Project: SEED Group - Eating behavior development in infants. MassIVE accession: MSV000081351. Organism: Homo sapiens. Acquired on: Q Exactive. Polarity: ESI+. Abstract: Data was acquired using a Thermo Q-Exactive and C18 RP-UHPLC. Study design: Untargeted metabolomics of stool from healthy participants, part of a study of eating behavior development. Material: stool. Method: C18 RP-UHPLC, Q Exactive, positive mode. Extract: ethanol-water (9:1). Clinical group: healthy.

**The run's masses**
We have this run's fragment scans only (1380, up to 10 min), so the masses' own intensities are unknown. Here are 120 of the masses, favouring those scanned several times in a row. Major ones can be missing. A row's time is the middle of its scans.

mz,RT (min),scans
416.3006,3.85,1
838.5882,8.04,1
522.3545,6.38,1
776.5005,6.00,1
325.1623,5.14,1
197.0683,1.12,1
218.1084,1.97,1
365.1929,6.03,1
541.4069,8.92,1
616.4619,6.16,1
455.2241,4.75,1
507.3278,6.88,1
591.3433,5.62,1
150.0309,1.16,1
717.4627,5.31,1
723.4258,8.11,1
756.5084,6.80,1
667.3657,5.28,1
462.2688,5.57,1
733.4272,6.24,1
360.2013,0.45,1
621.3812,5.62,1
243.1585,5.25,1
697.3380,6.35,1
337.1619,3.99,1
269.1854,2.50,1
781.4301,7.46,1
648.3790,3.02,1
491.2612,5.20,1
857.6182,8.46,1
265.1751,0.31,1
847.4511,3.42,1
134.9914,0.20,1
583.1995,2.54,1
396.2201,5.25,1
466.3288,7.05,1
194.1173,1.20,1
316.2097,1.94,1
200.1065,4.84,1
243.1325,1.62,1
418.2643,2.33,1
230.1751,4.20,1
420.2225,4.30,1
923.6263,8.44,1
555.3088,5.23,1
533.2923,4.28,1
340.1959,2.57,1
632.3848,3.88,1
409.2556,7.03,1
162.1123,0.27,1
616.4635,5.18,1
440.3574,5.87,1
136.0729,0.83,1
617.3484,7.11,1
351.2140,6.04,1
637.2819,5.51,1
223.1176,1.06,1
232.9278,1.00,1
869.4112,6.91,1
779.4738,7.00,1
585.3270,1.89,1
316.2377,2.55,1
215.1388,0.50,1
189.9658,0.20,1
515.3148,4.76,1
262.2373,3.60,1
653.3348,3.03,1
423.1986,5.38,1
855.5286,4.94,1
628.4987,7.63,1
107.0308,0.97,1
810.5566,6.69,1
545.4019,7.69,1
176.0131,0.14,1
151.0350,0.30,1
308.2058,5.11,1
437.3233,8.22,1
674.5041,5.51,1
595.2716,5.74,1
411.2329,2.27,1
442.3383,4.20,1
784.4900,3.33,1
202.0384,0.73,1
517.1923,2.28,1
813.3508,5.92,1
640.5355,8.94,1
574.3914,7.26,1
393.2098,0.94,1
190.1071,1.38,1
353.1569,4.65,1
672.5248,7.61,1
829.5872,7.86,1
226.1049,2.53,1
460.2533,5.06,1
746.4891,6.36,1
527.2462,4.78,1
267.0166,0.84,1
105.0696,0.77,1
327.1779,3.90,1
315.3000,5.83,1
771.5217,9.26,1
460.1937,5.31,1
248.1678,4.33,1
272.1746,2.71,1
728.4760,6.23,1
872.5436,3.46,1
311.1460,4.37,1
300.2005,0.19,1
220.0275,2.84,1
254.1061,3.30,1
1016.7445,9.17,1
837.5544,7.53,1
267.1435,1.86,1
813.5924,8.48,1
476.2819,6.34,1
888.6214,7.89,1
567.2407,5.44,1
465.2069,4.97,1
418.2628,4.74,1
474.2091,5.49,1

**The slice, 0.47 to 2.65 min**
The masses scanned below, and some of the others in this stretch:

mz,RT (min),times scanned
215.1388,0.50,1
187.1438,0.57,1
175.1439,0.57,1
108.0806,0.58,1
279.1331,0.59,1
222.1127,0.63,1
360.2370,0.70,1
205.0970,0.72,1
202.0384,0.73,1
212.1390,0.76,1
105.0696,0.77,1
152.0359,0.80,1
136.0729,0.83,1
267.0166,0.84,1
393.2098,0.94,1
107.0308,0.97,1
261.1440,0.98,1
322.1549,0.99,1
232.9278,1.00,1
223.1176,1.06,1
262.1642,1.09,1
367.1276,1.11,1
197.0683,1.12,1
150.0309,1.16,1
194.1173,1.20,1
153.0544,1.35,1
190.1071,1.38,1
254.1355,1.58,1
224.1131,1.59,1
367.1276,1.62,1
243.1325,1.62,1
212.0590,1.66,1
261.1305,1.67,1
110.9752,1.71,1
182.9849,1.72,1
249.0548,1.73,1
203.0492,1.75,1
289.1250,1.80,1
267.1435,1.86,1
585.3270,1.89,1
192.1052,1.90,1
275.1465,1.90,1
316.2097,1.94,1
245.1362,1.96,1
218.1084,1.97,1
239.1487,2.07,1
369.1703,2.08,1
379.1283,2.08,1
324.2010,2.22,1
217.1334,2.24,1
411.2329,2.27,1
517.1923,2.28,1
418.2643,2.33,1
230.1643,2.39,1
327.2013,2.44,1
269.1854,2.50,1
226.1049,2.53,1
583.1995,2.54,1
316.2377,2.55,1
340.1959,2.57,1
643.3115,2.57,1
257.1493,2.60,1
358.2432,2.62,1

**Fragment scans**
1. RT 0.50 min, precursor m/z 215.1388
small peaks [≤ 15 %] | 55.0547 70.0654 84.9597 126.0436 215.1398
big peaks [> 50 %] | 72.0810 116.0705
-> [M+H]+ of Valylproline (C10H18N2O3); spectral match. CC(C)C(N)C(=O)N1CCCC1C(=O)O. Class: Organic acids and derivatives > Carboxylic acids and derivatives.
Fragment ions:
215.1398 = precursor
116.0705 = C5H10NO2+ from *N1CCCC1C(=O)O
72.0810 = C4H10N+ valine immonium
70.0654 = C4H8N+ pyrrolinium (proline/pyrrolidine immonium)
55.0547 = C4H7+ loss of C6H12N2O3

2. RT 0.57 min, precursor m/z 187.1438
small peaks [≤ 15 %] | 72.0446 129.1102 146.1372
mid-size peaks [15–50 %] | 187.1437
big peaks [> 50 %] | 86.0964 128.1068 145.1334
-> Level 2: N-(5-acetamidopentyl)acetamide | C9H18N2O2 | [M+H]+ | CC(=O)NCCCCCNC(C)=O.
Fragment ions:
187.1437 = precursor
145.1334 = C7H17N2O+ loss of C2H2O
128.1068 = C7H14NO+ from *CCCCCNC(C)=O
86.0964 = C5H12N+ loss of C4H7NO2
72.0446 = C3H6NO+ loss of C6H13NO

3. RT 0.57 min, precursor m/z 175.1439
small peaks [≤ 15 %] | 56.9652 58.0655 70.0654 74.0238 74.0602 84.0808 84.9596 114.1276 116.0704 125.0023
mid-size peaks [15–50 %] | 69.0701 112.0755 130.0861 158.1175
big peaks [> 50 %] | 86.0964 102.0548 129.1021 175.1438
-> Ion C8H19N2O2+, likely [M+H]+ of C8H18N2O2; structure open.
Chance of each structure for C8H18N2O2 [M+H]+:
ethyl N-(5-aminopentyl)carbamate, CCOC(=O)NCCCCCN 0.13
CC(O)C(=O)NCCCCCN (in silico) 0.07
not listed 0.80
Fragment ions:
175.1438 = precursor
158.1175 = C8H16NO2+ loss of NH3
130.0861 = C6H12NO2+ loss of C2H7N
129.1021 = C6H13N2O+ loss of C2H6O
112.0755 = C6H10NO+
102.0548 = C4H8NO2+ loss of C4H11N
86.0964 = C5H12N+ loss of C3H7NO2
74.0602 = C3H8NO+ loss of C5H11NO
74.0238 = C2H4NO2+ loss of C6H15N
70.0654 = C4H8N+ loss of C4H11NO2
69.0701 = C5H9+ loss of C3H10N2O2
58.0655 = C3H8N+ loss of C5H11NO2

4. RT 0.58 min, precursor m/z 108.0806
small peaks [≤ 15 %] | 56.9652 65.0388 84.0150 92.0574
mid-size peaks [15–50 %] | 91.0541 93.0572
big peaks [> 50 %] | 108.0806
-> Ion formula C7H10N+; adduct and structure open. Class: Benzene and substituted derivatives.
Fragment ions:
108.0806 = precursor
93.0572 = C6H7N+•
91.0541 = C7H7+ loss of NH3
65.0388 = C5H5+ loss of C2H5N

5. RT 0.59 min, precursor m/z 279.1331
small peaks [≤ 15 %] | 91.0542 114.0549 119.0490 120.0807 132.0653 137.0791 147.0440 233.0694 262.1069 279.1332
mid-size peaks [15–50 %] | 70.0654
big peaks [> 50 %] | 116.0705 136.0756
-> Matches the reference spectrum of tyrosyl-proline. Formula C14H18N2O4, ion [M+H]+, structure C(c1ccc(O)cc1)C(N)C(=O)N1CCCC1C(=O)O.
Fragment ions:
279.1332 = precursor
262.1069 = C14H16NO4+ loss of NH3
147.0440 = C9H7O2+ loss of C5H12N2O2
136.0756 = C8H10NO+ tyrosine immonium
132.0653 = C5H10NO3+ loss of C9H9NO
120.0807 = C8H10N+ phenylalanine immonium
119.0490 = C8H7O+ loss of C6H12N2O3
116.0705 = C5H10NO2+ from *N1CCCC1C(=O)O
114.0549 = C5H8NO2+ from *N1CCCC1C(=O)O
91.0542 = C7H7+ benzyl/tropylium
70.0654 = C4H8N+ pyrrolinium (proline/pyrrolidine immonium)

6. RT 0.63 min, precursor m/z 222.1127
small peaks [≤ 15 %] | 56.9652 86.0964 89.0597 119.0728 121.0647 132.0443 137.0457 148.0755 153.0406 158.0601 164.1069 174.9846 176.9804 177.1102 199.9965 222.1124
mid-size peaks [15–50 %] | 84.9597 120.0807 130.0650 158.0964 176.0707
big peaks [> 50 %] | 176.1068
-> Ion C12H16NO3+, likely [M+H]+ of C12H15NO3; structure open. Class: Carboxylic acids and derivatives.
Chance of each structure for C12H15NO3 [M+H]+:
2-(2-oxopropylamino)-3-phenylpropanoic acid, CC(=O)CNC(Cc1ccccc1)C(=O)O 0.24
3-phenyl-2-(propanoylamino)propanoic acid, CCC(=O)NC(Cc1ccccc1)C(=O)O 0.03
not listed 0.73
Fragment ions:
222.1124 = precursor
176.1068 = C11H14NO+ loss of CH2O2
176.0707 = C10H10NO2+ loss of C2H6O
164.1069 = C10H14NO+ loss of C2H2O2
158.0964 = C11H12N+ loss of CH2O2 + H2O
158.0601 = C10H8NO+
148.0755 = C9H10NO+ loss of C3H6O2
132.0443 = C8H6NO+ loss of C4H10O2
130.0650 = C9H8N+ loss of C3H8O3
121.0647 = C8H9O+ loss of C4H7NO2
120.0807 = C8H10N+ loss of C4H6O3
86.0964 = C5H12N+ loss of C7H4O3

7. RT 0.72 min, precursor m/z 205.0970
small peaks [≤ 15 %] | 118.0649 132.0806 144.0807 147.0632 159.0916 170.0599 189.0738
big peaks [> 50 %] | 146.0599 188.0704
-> [M+H]+, C11H12N2O2, NC(Cc1c[nH]c2ccccc12)C(=O)O, Tryptophan [level 2] Could also be O=C(O)CNCc1c[nH]c2ccccc12. Class: Organoheterocyclic compounds / Indoles and derivatives.
Fragment ions:
188.0704 = C11H10NO2+ loss of NH3
170.0599 = C11H8NO+ loss of H2O + NH3
159.0916 = C10H11N2+ loss of CH2O2
146.0599 = C9H8NO+ loss of C2H5NO
144.0807 = C10H10N+ loss of CH3NO2
132.0806 = C9H10N+ loss of C2H3NO2
118.0649 = C8H8N+ loss of C3H5NO2

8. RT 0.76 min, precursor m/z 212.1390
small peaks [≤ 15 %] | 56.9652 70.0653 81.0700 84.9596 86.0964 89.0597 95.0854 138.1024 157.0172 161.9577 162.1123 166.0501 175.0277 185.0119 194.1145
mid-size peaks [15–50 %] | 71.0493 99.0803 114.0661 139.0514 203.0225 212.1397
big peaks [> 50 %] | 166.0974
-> Ion C10H18N3O2+, likely [M+H]+ of C10H17N3O2; structure open.
Fragment ions:
212.1397 = precursor
166.0974 = C8H12N3O+ loss of C2H6O
138.1024 = C7H12N3+ loss of C3H6O2
114.0661 = C4H8N3O+ loss of C6H10O
99.0803 = C6H11O+ loss of C4H7N3O
95.0854 = C7H11+ loss of C3H7N3O2
86.0964 = C5H12N+ loss of C5H6N2O2
81.0700 = C6H9+ loss of C4H9N3O2
71.0493 = C4H7O+ loss of C6H11N3O
70.0653 = C4H8N+ loss of C6H10N2O2

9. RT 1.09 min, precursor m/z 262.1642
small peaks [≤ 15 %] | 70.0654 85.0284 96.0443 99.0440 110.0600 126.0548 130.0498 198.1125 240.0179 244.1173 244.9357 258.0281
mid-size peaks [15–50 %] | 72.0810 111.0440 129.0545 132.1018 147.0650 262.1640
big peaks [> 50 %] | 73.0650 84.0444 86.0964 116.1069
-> Best ion formula, uncertain: C12H24NO5+.
Fragment ions:
262.1640 = precursor
198.1125 = C10H16NO3+
147.0650 = C6H11O4+ loss of C6H13NO
132.1018 = C6H14NO2+ loss of C6H10O3
130.0498 = C5H8NO3+ loss of C7H16O2
129.0545 = C6H9O3+ loss of C6H15NO2
126.0548 = C6H8NO2+
116.1069 = C6H14NO+ loss of C6H10O4
111.0440 = C6H7O2+
110.0600 = C6H8NO+
99.0440 = C5H7O2+ loss of C7H17NO3
96.0443 = C5H6NO+
86.0964 = C5H12N+ loss of C7H12O5
85.0284 = C4H5O2+ loss of C8H19NO3
84.0444 = C4H6NO+ loss of C8H18O4
73.0650 = C4H9O+ loss of C8H15NO4
72.0810 = C4H10N+ loss of C8H14O5
70.0654 = C4H8N+ loss of C8H16O5

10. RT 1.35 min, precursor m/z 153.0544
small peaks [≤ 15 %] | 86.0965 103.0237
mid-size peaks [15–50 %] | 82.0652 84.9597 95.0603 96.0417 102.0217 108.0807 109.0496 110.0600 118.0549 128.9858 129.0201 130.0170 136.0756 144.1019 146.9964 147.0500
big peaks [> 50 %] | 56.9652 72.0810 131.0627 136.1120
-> Low-mass fragments fit 95.0603 C5H7N2+, 86.0965 C5H12N+.

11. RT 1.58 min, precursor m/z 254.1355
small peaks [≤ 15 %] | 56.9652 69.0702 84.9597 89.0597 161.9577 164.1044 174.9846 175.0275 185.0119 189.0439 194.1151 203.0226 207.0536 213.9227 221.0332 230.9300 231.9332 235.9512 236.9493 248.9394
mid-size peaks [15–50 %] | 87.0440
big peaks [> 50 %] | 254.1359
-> Ion formula C11H21NNaO4+; adduct and structure open. This ion alone may not settle the call.

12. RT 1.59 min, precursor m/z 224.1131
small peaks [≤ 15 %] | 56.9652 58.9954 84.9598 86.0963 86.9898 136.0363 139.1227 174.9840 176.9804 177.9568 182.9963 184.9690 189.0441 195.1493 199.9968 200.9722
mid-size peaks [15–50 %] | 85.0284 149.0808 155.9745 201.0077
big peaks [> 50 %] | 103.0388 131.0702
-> Ion C8H18NO6+, likely [M+NH4]+ of C8H14O6; structure open. Class: Carboxylic acids and derivatives.
Fragment ions:
149.0808 = C6H13O4+ loss of C2H5NO2
131.0702 = C6H11O3+ loss of C2H7NO3
103.0388 = C4H7O3+ loss of C4H11NO3
85.0284 = C4H5O2+

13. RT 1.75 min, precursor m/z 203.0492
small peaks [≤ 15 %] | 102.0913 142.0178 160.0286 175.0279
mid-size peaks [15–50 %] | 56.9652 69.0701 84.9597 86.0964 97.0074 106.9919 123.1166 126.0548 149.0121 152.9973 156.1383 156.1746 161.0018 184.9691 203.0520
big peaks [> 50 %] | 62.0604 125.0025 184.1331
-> Losses from the precursor: C3H6 to 161.0018, C6H6 to 125.0025. Low-mass fragments fit 126.0548 C6H8NO2+, 69.0701 C5H9+, 62.0604 C2H8NO+.

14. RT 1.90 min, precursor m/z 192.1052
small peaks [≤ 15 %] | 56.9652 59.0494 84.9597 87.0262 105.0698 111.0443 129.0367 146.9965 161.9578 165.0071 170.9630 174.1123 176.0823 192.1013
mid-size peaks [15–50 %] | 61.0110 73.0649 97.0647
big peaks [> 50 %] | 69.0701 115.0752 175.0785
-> Ion formula C8H18NO2S+; adduct and structure open.
Fragment ions:
175.0785 = C8H15O2S+ loss of NH3
115.0752 = C6H11O2+ loss of C2H7NS
105.0698 = C8H9+
97.0647 = C6H9O+
87.0262 = C4H7S+ loss of C4H11NO2
73.0649 = C4H9O+ loss of C4H9NOS
69.0701 = C5H9+ loss of C3H9NO2S
61.0110 = C2H5S+ loss of C6H13NO2
59.0494 = C3H7O+ loss of C5H11NOS

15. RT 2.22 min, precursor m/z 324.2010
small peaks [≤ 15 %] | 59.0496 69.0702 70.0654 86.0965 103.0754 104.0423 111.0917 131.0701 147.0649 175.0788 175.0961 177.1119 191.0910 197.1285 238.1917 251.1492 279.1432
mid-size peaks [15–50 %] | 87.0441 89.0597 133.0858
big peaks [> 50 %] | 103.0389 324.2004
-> Ion formula C14H30NO7+; adduct and structure open. This ion alone may not settle the call.
Fragment ions:
324.2004 = precursor
279.1432 = C12H23O7+ loss of C2H7N
251.1492 = C11H23O6+ loss of C3H7NO
191.0910 = C8H15O5+ loss of C6H15NO2
177.1119 = C8H17O4+ loss of C6H13NO3
175.0961 = C8H15O4+ loss of C6H15NO3
147.0649 = C6H11O4+ loss of C8H19NO3
131.0701 = C6H11O3+ loss of C8H19NO4
103.0754 = C5H11O2+
103.0389 = C4H7O3+
89.0597 = C4H9O2+
87.0441 = C4H7O2+
86.0965 = C5H12N+
70.0654 = C4H8N+
69.0702 = C5H9+
59.0496 = C3H7O+

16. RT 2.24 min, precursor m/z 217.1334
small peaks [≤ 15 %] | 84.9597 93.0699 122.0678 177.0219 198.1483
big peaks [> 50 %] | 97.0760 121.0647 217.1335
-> Ion formula C13H17N2O+; adduct and structure open.
Fragment ions:
217.1335 = precursor
121.0647 = C8H9O+ loss of C5H8N2
97.0760 = C5H9N2+ loss of C8H8O
93.0699 = C7H9+ loss of C6H8N2O

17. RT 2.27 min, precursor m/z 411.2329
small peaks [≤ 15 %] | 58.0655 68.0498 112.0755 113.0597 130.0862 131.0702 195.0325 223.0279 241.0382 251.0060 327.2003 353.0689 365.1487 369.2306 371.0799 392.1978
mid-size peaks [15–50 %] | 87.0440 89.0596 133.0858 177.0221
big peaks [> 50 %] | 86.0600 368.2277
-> Losses from the precursor: HNCO to 368.2277. Low-mass fragments fit 131.0702 C6H11O3+, 112.0755 C6H10NO+, 89.0596 C4H9O2+, 87.0440 C4H7O2+, 86.0600 C4H8NO+. Candidate ion formulas, none certain: C17H35N2O9+ 0.10.

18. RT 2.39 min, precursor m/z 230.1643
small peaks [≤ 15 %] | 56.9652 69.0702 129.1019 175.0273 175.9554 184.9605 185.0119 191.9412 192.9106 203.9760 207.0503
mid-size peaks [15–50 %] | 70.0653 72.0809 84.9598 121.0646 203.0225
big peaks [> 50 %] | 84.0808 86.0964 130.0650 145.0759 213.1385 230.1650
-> Ion formula C14H20N3+; adduct and structure open.
Fragment ions:
230.1650 = precursor
213.1385 = C14H17N2+ loss of NH3
145.0759 = C9H9N2+ loss of C5H11N
130.0650 = C9H8N+ loss of C5H12N2
86.0964 = C5H12N+ loss of C9H8N2
84.0808 = C5H10N+ loss of C9H10N2
72.0809 = C4H10N+ loss of C10H10N2
70.0653 = C4H8N+ loss of C10H12N2
69.0702 = C5H9+ loss of C9H11N3

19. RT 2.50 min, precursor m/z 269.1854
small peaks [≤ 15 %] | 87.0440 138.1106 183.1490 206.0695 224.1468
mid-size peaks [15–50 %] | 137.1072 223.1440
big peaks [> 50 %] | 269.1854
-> Best ion formula, uncertain: C14H25N2O3+.
Fragment ions:
269.1854 = precursor
223.1440 = C12H19N2O2+ loss of C2H6O
183.1490 = C10H19N2O+ loss of C4H6O2
137.1072 = C8H13N2+ loss of C6H12O3
87.0440 = C4H7O2+ loss of C10H18N2O

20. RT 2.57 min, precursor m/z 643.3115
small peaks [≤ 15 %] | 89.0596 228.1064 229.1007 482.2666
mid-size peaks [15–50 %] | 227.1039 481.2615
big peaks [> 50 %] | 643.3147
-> Best ion formula, uncertain: C26H52NaO16+.
Chance of each structure for C26H52O16 [M+Na]+:
OCCOCCOCCOCCOCCOCCOCCOCCOCCOCCOC1OC(CO)C(O)C(O)C1O (in silico) 0.14
not listed 0.86
Fragment ions:
643.3147 = precursor
481.2615 = C20H42NaO11+ loss of C6H10O5
229.1007 = C18H13+
89.0596 = C4H9O2+

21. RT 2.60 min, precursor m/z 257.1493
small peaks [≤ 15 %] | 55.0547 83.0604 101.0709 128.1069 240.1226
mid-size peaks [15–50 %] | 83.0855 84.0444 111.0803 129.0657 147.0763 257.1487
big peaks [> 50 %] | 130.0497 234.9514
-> Ion C12H21N2O4+, likely [M+H]+ of C12H20N2O4; structure open. Class: Carboxylic acids and derivatives.
Chance of each structure for C12H20N2O4 [M+H]+:
N(2)-[(2E)-3-methylhex-2-enoyl]-glutamine, CCCC(C)=CC(=O)NC(CCC(N)=O)C(=O)O 0.17
5-amino-2-(hept-2-enoylamino)-5-oxopentanoic acid, CCCCC=CC(=O)NC(CCC(N)=O)C(=O)O (in silico) 0.06
not listed 0.77
Fragment ions:
257.1487 = precursor
240.1226 = C12H18NO4+ loss of NH3
147.0763 = C5H11N2O3+ loss of C7H10O
130.0497 = C5H8NO3+ loss of C7H13NO
129.0657 = C5H9N2O2+ loss of C7H12O2
128.1069 = C7H14NO+ loss of C5H7NO3
111.0803 = C7H11O+ loss of C5H10N2O3
101.0709 = C4H9N2O+ loss of C8H12O3
84.0444 = C4H6NO+ loss of C8H15NO3
83.0855 = C6H11+ loss of C6H10N2O4
83.0604 = C4H7N2+ loss of C8H14O4
55.0547 = C4H7+

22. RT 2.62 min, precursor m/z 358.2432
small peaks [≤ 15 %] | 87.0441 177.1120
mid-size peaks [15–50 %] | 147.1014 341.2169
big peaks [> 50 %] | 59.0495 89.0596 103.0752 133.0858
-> [M+NH4]+ of C15H32O8, probably COCCOCCOCCOCCOCCOCCOCCO. Class: Organooxygen compounds.
Chance of each structure for C15H32O8 [M+NH4]+:
COCCOCCOCCOCCOCCOCCOCCO 0.75
not listed 0.25
Fragment ions:
341.2169 = C15H33O8+ loss of NH3
177.1120 = C8H17O4+
147.1014 = C7H15O3+ from *CCOCCOCCOC
103.0752 = C5H11O2+ from *CCOCCOC
89.0596 = C4H9O2+
87.0441 = C4H7O2+
59.0495 = C3H7O+

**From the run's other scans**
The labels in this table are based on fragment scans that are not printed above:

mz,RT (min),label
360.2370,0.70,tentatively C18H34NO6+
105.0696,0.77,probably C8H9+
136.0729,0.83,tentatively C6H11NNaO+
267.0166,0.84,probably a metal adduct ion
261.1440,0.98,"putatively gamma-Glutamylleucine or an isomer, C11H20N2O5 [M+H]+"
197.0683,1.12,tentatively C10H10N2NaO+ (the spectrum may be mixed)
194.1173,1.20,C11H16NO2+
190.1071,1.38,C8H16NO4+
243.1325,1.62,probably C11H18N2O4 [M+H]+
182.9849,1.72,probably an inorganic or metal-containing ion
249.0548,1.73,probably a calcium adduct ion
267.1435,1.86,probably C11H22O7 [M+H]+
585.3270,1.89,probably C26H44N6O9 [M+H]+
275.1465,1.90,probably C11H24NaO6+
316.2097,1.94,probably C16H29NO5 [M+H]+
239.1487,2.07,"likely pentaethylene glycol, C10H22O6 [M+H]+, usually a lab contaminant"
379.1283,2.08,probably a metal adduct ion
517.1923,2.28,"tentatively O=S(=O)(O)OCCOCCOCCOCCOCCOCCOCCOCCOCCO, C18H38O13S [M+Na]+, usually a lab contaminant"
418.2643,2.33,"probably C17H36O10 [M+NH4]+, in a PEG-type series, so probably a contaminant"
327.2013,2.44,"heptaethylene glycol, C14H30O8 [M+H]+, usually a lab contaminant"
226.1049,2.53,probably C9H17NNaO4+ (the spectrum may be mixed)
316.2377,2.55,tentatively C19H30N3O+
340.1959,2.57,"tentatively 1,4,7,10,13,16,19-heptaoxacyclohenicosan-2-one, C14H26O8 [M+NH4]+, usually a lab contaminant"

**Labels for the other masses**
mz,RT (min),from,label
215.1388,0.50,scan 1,"putatively Valylproline, C10H18N2O3 [M+H]+"
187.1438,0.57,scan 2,"putatively N-(5-acetamidopentyl)acetamide, C9H18N2O2 [M+H]+"
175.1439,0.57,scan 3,probably C8H18N2O2 [M+H]+
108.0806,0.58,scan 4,C7H10N+
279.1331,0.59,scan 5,"putatively tyrosyl-proline, C14H18N2O4 [M+H]+"
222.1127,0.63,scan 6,probably C12H15NO3 [M+H]+
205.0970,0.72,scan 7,"putatively Tryptophan or an isomer, C11H12N2O2 [M+H]+"
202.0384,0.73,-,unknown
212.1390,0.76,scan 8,probably C10H17N3O2 [M+H]+
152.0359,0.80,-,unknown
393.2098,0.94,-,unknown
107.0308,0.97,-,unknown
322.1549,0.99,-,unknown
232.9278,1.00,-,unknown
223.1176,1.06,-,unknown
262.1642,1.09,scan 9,tentatively C12H24NO5+
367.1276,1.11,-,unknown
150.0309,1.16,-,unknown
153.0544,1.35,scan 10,unknown
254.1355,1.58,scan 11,probably C11H21NNaO4+
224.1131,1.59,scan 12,probably C8H14O6 [M+NH4]+
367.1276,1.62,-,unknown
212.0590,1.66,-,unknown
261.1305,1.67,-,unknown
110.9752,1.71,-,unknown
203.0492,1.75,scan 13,unknown
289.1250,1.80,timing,probably [M+Na]+ of the molecule that gives 267.1435 (C11H22O7)
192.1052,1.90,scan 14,C8H18NO2S+
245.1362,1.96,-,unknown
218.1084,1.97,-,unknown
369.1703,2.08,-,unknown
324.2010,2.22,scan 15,probably C14H30NO7+
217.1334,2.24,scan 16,C13H17N2O+
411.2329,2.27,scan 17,unknown
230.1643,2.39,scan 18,C14H20N3+
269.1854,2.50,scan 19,tentatively C14H25N2O3+
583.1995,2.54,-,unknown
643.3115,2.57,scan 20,tentatively C26H52NaO16+
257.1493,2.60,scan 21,probably C12H20N2O4 [M+H]+
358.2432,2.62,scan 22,"likely COCCOCCOCCOCCOCCOCCOCCO, C15H32O8 [M+NH4]+, usually a lab contaminant"

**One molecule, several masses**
- At 1.86 min, 2 masses probably come from one molecule, C11H22O7: 267.1435 [M+H]+ and 289.1250 [M+Na]+.